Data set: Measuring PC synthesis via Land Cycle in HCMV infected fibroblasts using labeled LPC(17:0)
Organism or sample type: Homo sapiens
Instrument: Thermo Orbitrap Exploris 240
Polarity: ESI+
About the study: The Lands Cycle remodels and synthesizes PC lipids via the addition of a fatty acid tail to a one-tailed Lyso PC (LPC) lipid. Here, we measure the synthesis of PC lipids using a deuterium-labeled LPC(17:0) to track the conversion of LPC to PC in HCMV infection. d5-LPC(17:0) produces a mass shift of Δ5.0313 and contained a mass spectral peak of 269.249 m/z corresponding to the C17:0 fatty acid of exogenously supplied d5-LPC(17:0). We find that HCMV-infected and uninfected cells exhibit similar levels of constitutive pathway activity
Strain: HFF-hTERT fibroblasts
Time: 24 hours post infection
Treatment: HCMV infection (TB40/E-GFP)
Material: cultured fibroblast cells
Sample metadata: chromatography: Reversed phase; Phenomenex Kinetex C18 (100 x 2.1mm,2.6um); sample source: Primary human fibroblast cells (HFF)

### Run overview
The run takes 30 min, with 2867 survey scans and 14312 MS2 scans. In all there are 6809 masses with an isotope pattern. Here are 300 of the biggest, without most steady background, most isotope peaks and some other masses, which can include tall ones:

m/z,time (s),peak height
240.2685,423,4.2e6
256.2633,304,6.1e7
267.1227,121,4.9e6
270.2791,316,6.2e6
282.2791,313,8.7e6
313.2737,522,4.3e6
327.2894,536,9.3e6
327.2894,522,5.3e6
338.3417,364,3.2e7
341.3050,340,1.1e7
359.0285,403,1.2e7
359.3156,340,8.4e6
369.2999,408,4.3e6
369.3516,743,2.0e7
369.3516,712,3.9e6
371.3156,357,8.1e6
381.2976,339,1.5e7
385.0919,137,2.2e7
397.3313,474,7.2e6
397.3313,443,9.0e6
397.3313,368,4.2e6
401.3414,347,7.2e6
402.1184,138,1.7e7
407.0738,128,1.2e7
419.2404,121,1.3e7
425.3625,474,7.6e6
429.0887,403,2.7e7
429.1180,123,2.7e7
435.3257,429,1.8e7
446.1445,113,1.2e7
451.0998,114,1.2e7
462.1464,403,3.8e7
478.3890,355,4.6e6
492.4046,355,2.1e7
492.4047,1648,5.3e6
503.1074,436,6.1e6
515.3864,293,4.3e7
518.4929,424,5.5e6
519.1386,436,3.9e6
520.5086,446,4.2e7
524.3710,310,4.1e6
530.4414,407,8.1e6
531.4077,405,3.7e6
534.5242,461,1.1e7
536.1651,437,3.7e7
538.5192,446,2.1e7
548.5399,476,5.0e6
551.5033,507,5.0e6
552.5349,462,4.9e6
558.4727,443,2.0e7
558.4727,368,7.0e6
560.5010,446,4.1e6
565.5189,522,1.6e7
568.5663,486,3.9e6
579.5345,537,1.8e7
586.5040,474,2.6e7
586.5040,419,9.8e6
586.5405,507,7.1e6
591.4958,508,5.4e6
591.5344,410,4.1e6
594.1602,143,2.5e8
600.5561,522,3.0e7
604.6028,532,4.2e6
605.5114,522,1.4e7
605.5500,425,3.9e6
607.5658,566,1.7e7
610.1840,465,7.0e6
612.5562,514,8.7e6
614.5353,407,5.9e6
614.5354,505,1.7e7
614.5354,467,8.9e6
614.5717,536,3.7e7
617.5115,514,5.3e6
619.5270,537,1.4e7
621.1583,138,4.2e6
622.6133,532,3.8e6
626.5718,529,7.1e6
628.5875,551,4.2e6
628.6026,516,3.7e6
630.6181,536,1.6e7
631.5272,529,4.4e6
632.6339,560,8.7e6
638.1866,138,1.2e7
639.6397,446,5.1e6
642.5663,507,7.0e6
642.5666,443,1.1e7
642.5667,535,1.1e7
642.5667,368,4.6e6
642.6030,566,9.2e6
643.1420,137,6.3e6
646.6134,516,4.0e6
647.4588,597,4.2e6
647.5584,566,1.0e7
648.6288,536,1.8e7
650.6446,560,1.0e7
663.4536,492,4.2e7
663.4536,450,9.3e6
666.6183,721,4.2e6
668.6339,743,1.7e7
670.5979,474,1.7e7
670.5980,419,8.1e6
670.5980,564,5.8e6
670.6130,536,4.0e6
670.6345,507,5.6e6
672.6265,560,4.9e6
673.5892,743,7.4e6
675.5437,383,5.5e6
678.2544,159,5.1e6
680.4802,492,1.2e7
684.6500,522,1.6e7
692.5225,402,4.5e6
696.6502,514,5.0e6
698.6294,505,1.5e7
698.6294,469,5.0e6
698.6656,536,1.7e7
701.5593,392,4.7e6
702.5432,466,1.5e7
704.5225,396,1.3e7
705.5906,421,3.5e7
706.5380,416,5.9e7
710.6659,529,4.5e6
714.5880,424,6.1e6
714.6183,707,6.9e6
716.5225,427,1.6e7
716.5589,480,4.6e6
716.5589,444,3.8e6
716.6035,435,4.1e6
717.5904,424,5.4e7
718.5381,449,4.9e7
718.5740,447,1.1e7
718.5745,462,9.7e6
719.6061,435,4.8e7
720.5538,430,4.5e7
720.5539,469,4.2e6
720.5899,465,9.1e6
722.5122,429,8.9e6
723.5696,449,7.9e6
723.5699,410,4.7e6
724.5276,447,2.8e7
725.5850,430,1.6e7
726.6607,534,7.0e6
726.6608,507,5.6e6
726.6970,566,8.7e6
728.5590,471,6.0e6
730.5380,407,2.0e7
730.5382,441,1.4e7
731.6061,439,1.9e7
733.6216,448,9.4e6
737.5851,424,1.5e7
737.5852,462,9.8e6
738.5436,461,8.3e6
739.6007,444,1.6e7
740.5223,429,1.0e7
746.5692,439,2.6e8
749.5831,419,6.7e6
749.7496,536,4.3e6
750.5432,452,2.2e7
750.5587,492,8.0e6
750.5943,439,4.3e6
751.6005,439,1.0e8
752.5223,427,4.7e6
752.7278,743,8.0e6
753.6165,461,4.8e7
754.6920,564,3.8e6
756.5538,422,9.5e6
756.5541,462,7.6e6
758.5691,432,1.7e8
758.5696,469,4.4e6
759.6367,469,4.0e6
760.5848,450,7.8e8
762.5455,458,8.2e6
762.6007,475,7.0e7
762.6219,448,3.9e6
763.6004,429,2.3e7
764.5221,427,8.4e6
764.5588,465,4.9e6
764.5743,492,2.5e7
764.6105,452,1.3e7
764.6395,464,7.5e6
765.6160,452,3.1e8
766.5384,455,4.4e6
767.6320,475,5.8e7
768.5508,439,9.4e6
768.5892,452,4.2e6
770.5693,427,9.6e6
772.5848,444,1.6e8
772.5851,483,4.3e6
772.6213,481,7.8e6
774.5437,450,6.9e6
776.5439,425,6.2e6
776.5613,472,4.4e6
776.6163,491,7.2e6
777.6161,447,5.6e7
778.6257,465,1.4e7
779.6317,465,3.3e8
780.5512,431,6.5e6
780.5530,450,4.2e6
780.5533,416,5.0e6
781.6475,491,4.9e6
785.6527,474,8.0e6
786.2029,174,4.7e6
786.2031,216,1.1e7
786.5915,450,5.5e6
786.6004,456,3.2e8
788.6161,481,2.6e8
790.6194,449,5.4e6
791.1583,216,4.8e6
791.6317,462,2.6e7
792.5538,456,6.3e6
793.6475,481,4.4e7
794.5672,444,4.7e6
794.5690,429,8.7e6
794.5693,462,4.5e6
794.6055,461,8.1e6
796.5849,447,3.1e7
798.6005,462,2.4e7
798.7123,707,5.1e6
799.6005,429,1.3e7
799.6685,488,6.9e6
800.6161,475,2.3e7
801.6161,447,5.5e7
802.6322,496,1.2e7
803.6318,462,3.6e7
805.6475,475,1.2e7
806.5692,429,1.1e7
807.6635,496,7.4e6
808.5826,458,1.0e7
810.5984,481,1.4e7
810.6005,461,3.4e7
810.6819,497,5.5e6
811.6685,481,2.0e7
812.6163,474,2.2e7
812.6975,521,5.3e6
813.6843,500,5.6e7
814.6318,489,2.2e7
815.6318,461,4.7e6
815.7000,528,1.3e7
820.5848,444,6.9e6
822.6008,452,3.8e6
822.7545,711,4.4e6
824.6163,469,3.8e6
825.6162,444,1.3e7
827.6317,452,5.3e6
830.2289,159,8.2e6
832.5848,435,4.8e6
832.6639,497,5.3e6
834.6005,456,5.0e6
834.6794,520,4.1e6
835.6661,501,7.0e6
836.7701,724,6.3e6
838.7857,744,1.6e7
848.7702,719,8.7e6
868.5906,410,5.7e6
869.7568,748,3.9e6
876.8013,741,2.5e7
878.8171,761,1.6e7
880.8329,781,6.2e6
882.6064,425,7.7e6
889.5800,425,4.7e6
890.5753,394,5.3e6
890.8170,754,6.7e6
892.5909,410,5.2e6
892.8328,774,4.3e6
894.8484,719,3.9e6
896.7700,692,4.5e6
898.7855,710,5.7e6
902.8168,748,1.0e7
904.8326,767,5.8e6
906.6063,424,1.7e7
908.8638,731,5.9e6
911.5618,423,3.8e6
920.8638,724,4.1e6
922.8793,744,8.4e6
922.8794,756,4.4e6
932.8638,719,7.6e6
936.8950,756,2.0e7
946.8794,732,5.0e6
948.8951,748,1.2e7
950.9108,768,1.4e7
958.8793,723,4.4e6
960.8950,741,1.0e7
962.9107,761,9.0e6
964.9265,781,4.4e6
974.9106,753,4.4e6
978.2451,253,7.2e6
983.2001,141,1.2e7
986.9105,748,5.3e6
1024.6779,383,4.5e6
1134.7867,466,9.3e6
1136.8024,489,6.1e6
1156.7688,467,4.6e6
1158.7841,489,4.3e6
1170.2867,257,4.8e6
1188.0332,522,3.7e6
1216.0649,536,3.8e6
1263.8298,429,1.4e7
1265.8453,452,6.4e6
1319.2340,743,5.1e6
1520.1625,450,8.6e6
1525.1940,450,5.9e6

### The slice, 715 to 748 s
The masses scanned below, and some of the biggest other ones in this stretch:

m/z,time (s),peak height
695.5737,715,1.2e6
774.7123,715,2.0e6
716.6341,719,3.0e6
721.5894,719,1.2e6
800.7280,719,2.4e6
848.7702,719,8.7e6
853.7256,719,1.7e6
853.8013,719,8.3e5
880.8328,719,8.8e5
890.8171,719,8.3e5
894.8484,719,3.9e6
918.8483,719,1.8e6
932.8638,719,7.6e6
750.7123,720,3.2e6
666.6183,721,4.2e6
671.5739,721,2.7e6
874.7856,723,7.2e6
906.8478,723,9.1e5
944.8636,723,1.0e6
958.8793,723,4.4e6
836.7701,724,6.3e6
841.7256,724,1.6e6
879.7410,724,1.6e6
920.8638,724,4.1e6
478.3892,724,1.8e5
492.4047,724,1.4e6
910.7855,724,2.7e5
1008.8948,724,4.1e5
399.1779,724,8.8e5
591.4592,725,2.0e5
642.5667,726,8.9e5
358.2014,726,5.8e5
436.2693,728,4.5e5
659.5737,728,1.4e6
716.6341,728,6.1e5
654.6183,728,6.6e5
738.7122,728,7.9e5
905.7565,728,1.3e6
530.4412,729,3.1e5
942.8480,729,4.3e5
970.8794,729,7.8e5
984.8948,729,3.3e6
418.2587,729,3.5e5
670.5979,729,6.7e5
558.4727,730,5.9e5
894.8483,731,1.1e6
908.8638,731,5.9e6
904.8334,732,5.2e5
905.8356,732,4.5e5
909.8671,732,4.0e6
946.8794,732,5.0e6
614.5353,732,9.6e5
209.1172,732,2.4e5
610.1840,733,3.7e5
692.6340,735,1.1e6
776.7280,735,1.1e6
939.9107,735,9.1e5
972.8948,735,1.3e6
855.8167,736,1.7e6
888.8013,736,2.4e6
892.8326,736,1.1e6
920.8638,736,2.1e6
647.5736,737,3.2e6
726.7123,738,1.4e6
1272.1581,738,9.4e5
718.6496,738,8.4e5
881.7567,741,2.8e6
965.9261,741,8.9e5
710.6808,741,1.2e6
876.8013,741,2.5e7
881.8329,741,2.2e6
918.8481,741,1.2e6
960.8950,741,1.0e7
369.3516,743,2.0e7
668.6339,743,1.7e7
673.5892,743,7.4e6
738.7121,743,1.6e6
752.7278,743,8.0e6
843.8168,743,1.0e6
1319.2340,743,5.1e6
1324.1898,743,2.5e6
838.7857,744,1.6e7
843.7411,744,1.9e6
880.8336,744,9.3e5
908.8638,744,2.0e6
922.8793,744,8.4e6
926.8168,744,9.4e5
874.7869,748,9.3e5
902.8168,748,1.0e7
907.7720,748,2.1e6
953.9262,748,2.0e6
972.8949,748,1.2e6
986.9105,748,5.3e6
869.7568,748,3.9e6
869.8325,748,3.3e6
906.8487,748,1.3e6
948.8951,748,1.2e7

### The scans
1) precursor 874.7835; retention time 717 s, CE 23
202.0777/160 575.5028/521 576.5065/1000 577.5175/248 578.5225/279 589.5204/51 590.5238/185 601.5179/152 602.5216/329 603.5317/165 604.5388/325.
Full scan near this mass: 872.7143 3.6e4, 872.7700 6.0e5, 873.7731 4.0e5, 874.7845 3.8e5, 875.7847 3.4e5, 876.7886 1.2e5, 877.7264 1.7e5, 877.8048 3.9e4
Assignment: Lipid: TG 52:3 (C55H100O6, [M+NH4]+). Sum composition; the individual chains are not resolved.
Annotated peaks: 601.5179 = C39H69O4+; 589.5204 = C38H69O4+; 577.5175 = C37H69O4+; 575.5028 = C37H67O4+

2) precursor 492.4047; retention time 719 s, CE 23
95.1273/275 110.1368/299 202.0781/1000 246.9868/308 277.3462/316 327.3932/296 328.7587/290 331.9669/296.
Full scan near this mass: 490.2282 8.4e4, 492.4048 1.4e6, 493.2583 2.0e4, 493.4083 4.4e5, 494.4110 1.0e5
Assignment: Best ion formula, uncertain: C30H54NO4+. This scan alone may not settle the call. Some main peaks are unassigned, so the spectrum may be mixed.

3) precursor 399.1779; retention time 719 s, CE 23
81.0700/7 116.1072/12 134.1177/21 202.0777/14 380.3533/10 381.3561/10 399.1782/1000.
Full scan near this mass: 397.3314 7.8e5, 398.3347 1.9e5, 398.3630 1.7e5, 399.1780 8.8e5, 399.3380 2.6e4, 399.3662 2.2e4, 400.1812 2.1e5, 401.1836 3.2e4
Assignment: Best ion formula, uncertain: C21H28NaO6+. This ion alone may not settle the call.

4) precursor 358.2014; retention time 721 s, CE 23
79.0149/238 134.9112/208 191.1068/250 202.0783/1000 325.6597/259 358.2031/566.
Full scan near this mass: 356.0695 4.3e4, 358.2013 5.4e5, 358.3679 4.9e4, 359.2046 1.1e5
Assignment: Best ion formula, uncertain: C21H28NO4+. This scan alone may not settle the call.

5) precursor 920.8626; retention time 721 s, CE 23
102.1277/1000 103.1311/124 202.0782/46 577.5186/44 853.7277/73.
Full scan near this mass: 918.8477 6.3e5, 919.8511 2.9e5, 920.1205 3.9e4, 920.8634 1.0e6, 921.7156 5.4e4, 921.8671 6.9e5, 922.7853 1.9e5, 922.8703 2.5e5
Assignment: Best ion formula, uncertain: C58H114NO6+. This scan alone may not settle the call. Estimated probability 0.84.
Annotated peaks: 577.5186 = C37H69O4+

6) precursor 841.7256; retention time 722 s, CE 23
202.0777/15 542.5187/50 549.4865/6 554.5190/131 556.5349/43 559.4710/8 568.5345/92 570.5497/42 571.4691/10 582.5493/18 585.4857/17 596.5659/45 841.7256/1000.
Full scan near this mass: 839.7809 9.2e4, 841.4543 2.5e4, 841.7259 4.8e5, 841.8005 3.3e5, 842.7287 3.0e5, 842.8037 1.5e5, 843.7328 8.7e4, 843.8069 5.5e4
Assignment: Composition C52H98NaO6+; not identified further. This ion alone may not settle the call.

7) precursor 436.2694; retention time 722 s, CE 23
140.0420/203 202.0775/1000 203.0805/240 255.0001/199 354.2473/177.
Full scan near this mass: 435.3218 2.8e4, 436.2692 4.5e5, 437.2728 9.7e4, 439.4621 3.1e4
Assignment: Best ion formula, uncertain: C24H38NO6+. This scan alone may not settle the call. Estimated probability 0.73.

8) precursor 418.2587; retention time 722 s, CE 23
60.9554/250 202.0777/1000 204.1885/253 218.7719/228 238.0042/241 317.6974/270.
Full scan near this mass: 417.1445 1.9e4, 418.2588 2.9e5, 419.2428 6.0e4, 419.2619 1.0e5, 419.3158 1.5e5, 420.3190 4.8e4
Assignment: Best ion formula, uncertain: C24H36NO5+. This ion alone may not settle the call.

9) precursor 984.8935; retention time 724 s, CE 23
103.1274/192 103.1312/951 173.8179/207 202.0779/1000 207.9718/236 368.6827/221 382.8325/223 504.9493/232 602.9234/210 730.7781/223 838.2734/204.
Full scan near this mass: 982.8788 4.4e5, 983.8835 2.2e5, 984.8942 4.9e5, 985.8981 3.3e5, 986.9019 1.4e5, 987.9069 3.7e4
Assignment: Best ion formula, uncertain: C63H118NO6+. This scan alone may not settle the call. Some main peaks are unassigned, so the spectrum may be mixed.

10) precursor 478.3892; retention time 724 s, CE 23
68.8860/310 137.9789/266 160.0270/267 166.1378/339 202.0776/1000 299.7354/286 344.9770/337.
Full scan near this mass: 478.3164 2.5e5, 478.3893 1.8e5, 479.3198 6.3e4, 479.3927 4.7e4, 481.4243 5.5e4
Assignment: Best ion formula, uncertain: C29H52NO4+. This scan alone may not settle the call. Some main peaks are unassigned, so the spectrum may be mixed. The spectrum may be mixed.

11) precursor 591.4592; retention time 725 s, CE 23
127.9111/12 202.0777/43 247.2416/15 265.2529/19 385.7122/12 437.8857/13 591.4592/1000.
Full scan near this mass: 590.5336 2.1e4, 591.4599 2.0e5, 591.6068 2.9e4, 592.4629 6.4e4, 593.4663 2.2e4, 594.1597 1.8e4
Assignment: Composition C34H64NaO6+; not identified further. This ion alone may not settle the call.

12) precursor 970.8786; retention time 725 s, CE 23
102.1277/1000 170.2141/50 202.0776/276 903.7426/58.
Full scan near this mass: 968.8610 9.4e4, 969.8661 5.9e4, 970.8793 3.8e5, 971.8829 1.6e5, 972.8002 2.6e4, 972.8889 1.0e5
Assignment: Best ion formula, uncertain: C62H116NO6+. Estimated probability 0.54.

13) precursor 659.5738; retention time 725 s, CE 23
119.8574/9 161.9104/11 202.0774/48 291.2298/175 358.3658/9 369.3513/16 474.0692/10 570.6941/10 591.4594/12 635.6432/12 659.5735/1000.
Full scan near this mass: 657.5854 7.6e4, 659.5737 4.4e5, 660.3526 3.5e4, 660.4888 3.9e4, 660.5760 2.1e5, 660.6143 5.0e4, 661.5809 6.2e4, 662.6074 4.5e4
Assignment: Probably CE 17:1, C44H76O2, as [M+Na]+. This scan alone may not settle the call. Estimated probability 0.77.
Annotated peaks: 659.5735 = precursor; 369.3513 = C27H45+; 291.2298 = C17H32NaO2+

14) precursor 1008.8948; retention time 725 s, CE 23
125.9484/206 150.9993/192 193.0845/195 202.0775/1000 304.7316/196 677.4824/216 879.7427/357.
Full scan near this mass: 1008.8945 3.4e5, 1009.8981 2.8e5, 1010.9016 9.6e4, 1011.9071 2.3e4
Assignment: Best ion formula, uncertain: C65H118NO6+.
Annotated peaks: 879.7427 = C57H99O6+

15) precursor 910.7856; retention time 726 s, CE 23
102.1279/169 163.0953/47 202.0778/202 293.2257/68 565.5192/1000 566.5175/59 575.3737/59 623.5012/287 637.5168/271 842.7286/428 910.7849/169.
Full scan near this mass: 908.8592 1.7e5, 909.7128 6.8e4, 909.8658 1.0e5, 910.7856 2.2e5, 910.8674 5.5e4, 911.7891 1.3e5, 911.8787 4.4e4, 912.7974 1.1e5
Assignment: Composition C58H104NO6+; not identified further. Estimated probability 1.00. Class: Glycerolipids.
Annotated peaks: 910.7849 = precursor; 565.5192 = C36H69O4+; 293.2257 = C22H29+

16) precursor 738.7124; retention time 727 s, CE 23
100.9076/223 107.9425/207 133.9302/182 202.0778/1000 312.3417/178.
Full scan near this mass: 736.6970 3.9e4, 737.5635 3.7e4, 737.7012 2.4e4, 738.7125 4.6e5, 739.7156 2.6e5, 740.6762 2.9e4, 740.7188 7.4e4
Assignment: Best ion formula, uncertain: C50H92NO2+.

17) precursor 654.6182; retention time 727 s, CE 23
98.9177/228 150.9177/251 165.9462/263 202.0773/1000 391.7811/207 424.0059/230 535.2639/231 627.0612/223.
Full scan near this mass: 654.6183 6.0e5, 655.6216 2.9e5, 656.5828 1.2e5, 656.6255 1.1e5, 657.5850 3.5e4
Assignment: Comes out with scan 13, and the two masses fit one molecule, C44H76O2, as [M+Na]+ there and [M+NH4]+ here. That would make the ion C44H80NO2+.

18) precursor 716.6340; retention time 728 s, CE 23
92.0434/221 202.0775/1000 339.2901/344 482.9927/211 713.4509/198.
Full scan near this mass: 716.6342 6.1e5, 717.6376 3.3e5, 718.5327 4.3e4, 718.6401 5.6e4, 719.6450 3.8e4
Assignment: Tentatively the lipid CE 22:5 (C49H78O2, [M+NH4]+). This scan alone may not settle the call. Estimated probability 0.69.

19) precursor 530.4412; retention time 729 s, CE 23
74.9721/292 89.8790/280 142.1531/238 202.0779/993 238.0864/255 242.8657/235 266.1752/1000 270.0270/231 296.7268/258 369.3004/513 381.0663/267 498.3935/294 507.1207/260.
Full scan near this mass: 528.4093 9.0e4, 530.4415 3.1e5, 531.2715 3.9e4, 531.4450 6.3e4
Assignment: Best ion formula, uncertain: C30H60NO6+. This scan alone may not settle the call.

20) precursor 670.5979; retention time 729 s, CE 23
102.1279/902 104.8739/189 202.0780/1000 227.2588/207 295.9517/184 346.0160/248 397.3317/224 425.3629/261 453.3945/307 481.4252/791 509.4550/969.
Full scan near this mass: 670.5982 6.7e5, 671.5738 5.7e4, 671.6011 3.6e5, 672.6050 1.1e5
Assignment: Composition C40H80NO6+; not identified further. Estimated probability 0.97. Class: Glycerolipids.
Annotated peaks: 509.4550 = C32H61O4+; 481.4252 = C30H57O4+; 453.3945 = C28H53O4+; 425.3629 = C26H49O4+; 397.3317 = C24H45O4+

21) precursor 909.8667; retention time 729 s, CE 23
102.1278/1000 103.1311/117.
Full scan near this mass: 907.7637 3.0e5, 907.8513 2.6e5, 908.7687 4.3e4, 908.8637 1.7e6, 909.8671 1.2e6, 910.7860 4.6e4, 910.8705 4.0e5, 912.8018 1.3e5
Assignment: Composition C57H114NO6+; not identified further. Estimated probability 0.98. Class: Glycerolipids. The selected precursor is its M+1 isotope peak.

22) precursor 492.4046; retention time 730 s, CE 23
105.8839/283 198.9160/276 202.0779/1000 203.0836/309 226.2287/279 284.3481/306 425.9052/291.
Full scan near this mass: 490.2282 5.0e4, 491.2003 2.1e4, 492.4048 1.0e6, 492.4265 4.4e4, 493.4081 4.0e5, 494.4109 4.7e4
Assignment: Best ion formula, uncertain: C30H54NO4+. This scan alone may not settle the call.

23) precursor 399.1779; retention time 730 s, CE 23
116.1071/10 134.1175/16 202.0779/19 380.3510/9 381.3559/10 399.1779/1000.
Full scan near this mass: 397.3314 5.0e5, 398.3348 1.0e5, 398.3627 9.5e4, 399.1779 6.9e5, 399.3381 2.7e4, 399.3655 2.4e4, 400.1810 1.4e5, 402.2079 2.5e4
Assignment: Best ion formula, uncertain: C21H28NaO6+. This ion alone may not settle the call.

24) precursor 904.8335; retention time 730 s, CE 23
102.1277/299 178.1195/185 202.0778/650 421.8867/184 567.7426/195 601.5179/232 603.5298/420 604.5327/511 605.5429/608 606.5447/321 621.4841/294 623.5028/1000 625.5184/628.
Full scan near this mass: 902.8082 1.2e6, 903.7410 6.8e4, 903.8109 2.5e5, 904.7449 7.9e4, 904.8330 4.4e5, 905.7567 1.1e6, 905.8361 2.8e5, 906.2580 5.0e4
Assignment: Best ion formula, uncertain: C57H110NO6+.

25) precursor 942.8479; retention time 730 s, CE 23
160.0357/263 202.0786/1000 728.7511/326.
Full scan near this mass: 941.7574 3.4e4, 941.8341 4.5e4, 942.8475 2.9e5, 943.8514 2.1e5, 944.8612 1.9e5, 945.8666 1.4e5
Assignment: Best ion formula, uncertain: C58H113NNaO6+. This ion alone may not settle the call.

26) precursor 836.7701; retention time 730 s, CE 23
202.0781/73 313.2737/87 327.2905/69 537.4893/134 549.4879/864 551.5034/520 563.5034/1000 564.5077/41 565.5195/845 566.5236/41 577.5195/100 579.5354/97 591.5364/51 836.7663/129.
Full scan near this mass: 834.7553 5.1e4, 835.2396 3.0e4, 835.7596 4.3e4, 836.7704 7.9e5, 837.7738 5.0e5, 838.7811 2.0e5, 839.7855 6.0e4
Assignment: Level 3: TG 49:1 | C52H98O6 | [M+NH4]+. Sum composition; the individual chains are not resolved.
Annotated peaks: 836.7663 = precursor; 579.5354 = C37H71O4+; 577.5195 = C37H69O4+; 565.5195 = C36H69O4+; 563.5034 = C36H67O4+; 551.5034 = C35H67O4+; 549.4879 = C35H65O4+; 313.2737 = C19H37O3+

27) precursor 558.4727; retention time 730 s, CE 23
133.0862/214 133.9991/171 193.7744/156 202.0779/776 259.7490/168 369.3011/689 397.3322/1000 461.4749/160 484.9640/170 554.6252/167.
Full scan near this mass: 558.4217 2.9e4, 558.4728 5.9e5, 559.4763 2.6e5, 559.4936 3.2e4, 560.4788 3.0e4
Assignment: C32H64NO6+; most likely C32H60O6 as [M+NH4]+. No structure assigned.

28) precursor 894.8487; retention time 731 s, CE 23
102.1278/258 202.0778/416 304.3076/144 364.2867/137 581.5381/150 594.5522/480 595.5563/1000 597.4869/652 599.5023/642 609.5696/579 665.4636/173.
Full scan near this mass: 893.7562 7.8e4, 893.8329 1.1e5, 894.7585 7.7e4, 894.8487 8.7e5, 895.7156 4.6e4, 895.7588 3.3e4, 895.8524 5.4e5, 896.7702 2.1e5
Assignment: Best ion formula, uncertain: C56H112NO6+.

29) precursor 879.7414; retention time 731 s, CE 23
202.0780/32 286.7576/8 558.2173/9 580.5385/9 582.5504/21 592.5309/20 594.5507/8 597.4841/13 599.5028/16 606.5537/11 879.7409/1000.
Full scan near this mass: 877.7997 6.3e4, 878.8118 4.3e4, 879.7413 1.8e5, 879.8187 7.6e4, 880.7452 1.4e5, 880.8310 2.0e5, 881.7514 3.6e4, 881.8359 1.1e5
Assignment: This mass peaks at the same time as that of scan 1, and together they fit one molecule, C55H100O6, as [M+NH4]+ there and [M+Na]+ here. So this ion is probably C55H100NaO6+.

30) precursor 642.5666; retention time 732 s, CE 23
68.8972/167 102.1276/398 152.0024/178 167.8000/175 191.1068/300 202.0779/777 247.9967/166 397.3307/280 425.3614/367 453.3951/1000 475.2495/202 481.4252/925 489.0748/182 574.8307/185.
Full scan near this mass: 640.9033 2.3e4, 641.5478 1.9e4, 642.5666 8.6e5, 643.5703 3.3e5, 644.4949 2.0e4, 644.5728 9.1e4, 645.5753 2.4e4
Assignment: Composition C38H76NO6+; not identified further.

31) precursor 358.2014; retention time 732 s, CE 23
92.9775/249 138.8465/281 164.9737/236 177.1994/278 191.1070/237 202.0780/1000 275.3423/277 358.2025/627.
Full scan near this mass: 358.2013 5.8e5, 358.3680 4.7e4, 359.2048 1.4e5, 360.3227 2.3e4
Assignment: Composition C21H28NO4+; not identified further. This scan alone may not settle the call.

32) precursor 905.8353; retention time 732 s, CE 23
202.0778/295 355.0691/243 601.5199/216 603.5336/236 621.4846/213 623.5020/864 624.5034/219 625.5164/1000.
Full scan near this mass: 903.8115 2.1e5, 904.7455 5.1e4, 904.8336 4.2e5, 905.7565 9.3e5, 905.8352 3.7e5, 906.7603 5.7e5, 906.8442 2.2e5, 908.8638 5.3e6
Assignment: Best ion formula, uncertain: C57H110NO6+. The selected precursor is its M+1 isotope peak. The spectrum may be mixed.

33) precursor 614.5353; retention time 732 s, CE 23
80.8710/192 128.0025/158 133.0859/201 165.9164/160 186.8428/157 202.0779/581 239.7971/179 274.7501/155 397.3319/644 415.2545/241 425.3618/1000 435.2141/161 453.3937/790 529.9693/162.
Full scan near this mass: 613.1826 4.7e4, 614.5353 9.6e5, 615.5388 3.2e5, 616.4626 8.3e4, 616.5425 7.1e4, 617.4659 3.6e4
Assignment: Composition C36H72NO6+; not identified further. This scan alone may not settle the call.

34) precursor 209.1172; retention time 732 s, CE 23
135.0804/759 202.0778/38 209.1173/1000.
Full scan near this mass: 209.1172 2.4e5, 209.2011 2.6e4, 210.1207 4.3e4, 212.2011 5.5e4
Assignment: C12H17O3+; most likely C12H16O3 as [M+H]+. No structure assigned. Estimated probability 0.80.
Annotated peaks: 209.1173 = precursor; 135.0804 = C9H11O+

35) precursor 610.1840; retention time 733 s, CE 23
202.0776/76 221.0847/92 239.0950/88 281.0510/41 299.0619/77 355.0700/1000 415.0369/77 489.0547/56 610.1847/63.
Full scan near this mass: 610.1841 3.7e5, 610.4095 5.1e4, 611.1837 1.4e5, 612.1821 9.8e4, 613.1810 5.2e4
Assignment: Likely siloxane background ion. Estimated probability 0.95.

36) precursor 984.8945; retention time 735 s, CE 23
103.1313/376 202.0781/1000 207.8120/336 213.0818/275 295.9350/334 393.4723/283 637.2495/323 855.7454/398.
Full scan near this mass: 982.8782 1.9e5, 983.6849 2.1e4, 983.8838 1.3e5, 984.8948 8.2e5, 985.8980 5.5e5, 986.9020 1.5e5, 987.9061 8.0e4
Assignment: Best ion formula, uncertain: C63H118NO6+.

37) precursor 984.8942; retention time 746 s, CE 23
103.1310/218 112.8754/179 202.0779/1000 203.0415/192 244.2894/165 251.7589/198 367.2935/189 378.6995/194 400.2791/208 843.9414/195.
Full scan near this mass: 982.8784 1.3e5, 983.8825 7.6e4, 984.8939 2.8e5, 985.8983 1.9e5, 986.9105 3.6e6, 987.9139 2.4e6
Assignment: Best ion formula, uncertain: C63H118NO6+.

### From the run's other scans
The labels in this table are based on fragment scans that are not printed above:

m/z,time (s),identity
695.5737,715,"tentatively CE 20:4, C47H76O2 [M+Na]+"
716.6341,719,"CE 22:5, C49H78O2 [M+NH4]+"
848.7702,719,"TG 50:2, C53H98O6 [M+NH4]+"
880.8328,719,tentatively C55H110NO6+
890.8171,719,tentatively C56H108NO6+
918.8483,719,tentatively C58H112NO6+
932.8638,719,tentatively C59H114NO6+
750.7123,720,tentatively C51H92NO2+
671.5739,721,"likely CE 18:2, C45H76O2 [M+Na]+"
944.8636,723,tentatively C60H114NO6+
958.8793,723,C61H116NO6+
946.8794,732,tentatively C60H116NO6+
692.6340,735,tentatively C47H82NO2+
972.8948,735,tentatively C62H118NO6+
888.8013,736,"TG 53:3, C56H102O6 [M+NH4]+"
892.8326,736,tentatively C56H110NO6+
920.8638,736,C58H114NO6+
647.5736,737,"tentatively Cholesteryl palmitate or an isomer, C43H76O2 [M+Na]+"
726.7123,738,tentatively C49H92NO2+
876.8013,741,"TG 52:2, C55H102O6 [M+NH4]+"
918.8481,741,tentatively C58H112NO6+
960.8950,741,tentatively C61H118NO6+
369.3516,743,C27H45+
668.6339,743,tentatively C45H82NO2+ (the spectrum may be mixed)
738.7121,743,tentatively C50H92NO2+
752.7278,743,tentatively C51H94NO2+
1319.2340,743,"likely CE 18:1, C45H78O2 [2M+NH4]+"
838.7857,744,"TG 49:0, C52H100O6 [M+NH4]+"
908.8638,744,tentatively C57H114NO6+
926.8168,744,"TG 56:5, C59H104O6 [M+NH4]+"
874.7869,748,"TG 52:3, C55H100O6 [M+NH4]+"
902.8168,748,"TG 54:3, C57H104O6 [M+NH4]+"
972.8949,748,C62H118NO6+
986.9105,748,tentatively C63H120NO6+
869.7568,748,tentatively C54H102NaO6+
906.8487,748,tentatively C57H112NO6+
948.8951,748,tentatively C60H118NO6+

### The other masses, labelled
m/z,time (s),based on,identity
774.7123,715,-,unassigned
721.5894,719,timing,probably [M+Na]+ of the molecule that gives 716.6341 (CE 22:5)
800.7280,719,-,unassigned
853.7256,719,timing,probably [M+Na]+ of the molecule that gives 848.7702 (TG 50:2)
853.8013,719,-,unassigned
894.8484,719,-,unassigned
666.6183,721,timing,probably [M+NH4]+ of the molecule that gives 671.5739 (likely CE 18:2)
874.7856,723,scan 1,"TG 52:3, C55H100O6 [M+NH4]+"
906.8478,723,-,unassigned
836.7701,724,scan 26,"TG 49:1, C52H98O6 [M+NH4]+"
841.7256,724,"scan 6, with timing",probably [M+Na]+ of the molecule that gives 836.7701 (TG 49:1)
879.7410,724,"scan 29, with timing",probably [M+Na]+ of the molecule that gives 874.7856 (TG 52:3)
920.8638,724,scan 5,tentatively C58H114NO6+
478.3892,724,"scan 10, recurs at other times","tentatively C29H52NO4+ (the spectrum may be mixed) (perhaps background, or a peak's tail)"
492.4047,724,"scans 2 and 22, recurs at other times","tentatively C30H54NO4+ (the spectrum may be mixed) (perhaps background, or a peak's tail)"
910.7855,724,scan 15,C58H104NO6+
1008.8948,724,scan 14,tentatively C65H118NO6+
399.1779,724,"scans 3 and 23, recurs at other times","tentatively C21H28NaO6+ (perhaps background, or a peak's tail)"
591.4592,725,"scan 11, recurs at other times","probably C34H64NaO6+ (perhaps background, or a peak's tail)"
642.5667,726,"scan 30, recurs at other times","probably C38H76NO6+ (perhaps background, or a peak's tail)"
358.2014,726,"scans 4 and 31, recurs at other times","tentatively C21H28NO4+ (perhaps background, or a peak's tail)"
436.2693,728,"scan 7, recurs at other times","tentatively C24H38NO6+ (perhaps background, or a peak's tail)"
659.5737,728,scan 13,"likely CE 17:1, C44H76O2 [M+Na]+"
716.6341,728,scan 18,"tentatively CE 22:5, C49H78O2 [M+NH4]+"
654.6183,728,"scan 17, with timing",probably [M+NH4]+ of the molecule that gives 659.5737 (likely CE 17:1)
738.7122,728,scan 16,tentatively C50H92NO2+
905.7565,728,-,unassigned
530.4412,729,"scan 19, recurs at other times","tentatively C30H60NO6+ (perhaps background, or a peak's tail)"
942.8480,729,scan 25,tentatively C58H113NNaO6+
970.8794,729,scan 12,tentatively C62H116NO6+
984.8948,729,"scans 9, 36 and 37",tentatively C63H118NO6+ (the spectrum may be mixed)
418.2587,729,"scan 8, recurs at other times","tentatively C24H36NO5+ (perhaps background, or a peak's tail)"
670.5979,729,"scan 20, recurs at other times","C40H80NO6+ (perhaps background, or a peak's tail)"
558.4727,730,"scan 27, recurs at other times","probably C32H60O6 [M+NH4]+ (perhaps background, or a peak's tail)"
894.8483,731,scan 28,tentatively C56H112NO6+
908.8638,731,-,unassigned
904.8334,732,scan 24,tentatively C57H110NO6+
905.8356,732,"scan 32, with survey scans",probably an isotope peak of 904.8334
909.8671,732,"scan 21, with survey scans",probably an isotope peak of 908.8638
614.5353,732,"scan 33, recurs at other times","probably C36H72NO6+ (perhaps background, or a peak's tail)"
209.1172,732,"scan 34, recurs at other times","probably C12H16O3 [M+H]+ (perhaps background, or a peak's tail)"
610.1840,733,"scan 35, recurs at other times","probably a siloxane background ion (perhaps background, or a peak's tail)"
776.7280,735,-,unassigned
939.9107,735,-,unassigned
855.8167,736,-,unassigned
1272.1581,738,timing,probably [2M+Na]+ of the molecule that gives 647.5736 (tentatively Cholesteryl palmitate or an isomer)
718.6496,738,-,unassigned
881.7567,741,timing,probably [M+Na]+ of the molecule that gives 876.8013 (TG 52:2)
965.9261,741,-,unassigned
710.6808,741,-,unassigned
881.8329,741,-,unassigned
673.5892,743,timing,probably [M+Na]+ of the molecule that gives 668.6339 (tentatively C45H78O2)
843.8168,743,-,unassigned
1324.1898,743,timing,probably [2M+Na]+ of the molecule that gives 1319.2340 (likely CE 18:1)
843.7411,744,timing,probably [M+Na]+ of the molecule that gives 838.7857 (TG 49:0)
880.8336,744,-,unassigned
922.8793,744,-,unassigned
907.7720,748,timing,probably [M+Na]+ of the molecule that gives 902.8168 (TG 54:3)
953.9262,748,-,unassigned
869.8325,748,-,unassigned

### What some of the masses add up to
- At 719 s, 2 masses probably come from one molecule, TG 50:2 (C53H98O6): 848.7702 [M+NH4]+ and 853.7256 [M+Na]+.
- At 719 s, 2 masses probably come from one molecule, CE 22:5 (C49H78O2): 716.6341 [M+NH4]+ and 721.5894 [M+Na]+.
- At 721 s, 2 masses probably come from one molecule, likely CE 18:2 (C45H76O2): 671.5739 [M+Na]+ and 666.6183 [M+NH4]+.
- At 723 s, 2 masses probably come from one molecule, TG 52:3 (C55H100O6): 874.7856 [M+NH4]+ and 879.7410 [M+Na]+.
- At 724 s, 2 masses probably come from one molecule, TG 49:1 (C52H98O6): 836.7701 [M+NH4]+ and 841.7256 [M+Na]+.
- At 728 s, 2 masses probably come from one molecule, likely CE 17:1 (C44H76O2): 659.5737 [M+Na]+ and 654.6183 [M+NH4]+.
- At 737 s, 2 masses probably come from one molecule, tentatively Cholesteryl palmitate or an isomer (C43H76O2): 647.5736 [M+Na]+ and 1272.1581 [2M+Na]+.
- At 741 s, 2 masses probably come from one molecule, TG 52:2 (C55H102O6): 876.8013 [M+NH4]+ and 881.7567 [M+Na]+.
- At 743 s, 2 masses probably come from one molecule, C45H78O2: 668.6339 [M+NH4]+ and 673.5892 [M+Na]+.
- At 743 s, 2 masses probably come from one molecule, likely CE 18:1 (C45H78O2): 1319.2340 [2M+NH4]+ and 1324.1898 [2M+Na]+.
- At 744 s, 2 masses probably come from one molecule, TG 49:0 (C52H100O6): 838.7857 [M+NH4]+ and 843.7411 [M+Na]+.
- At 748 s, 2 masses probably come from one molecule, TG 54:3 (C57H104O6): 902.8168 [M+NH4]+ and 907.7720 [M+Na]+.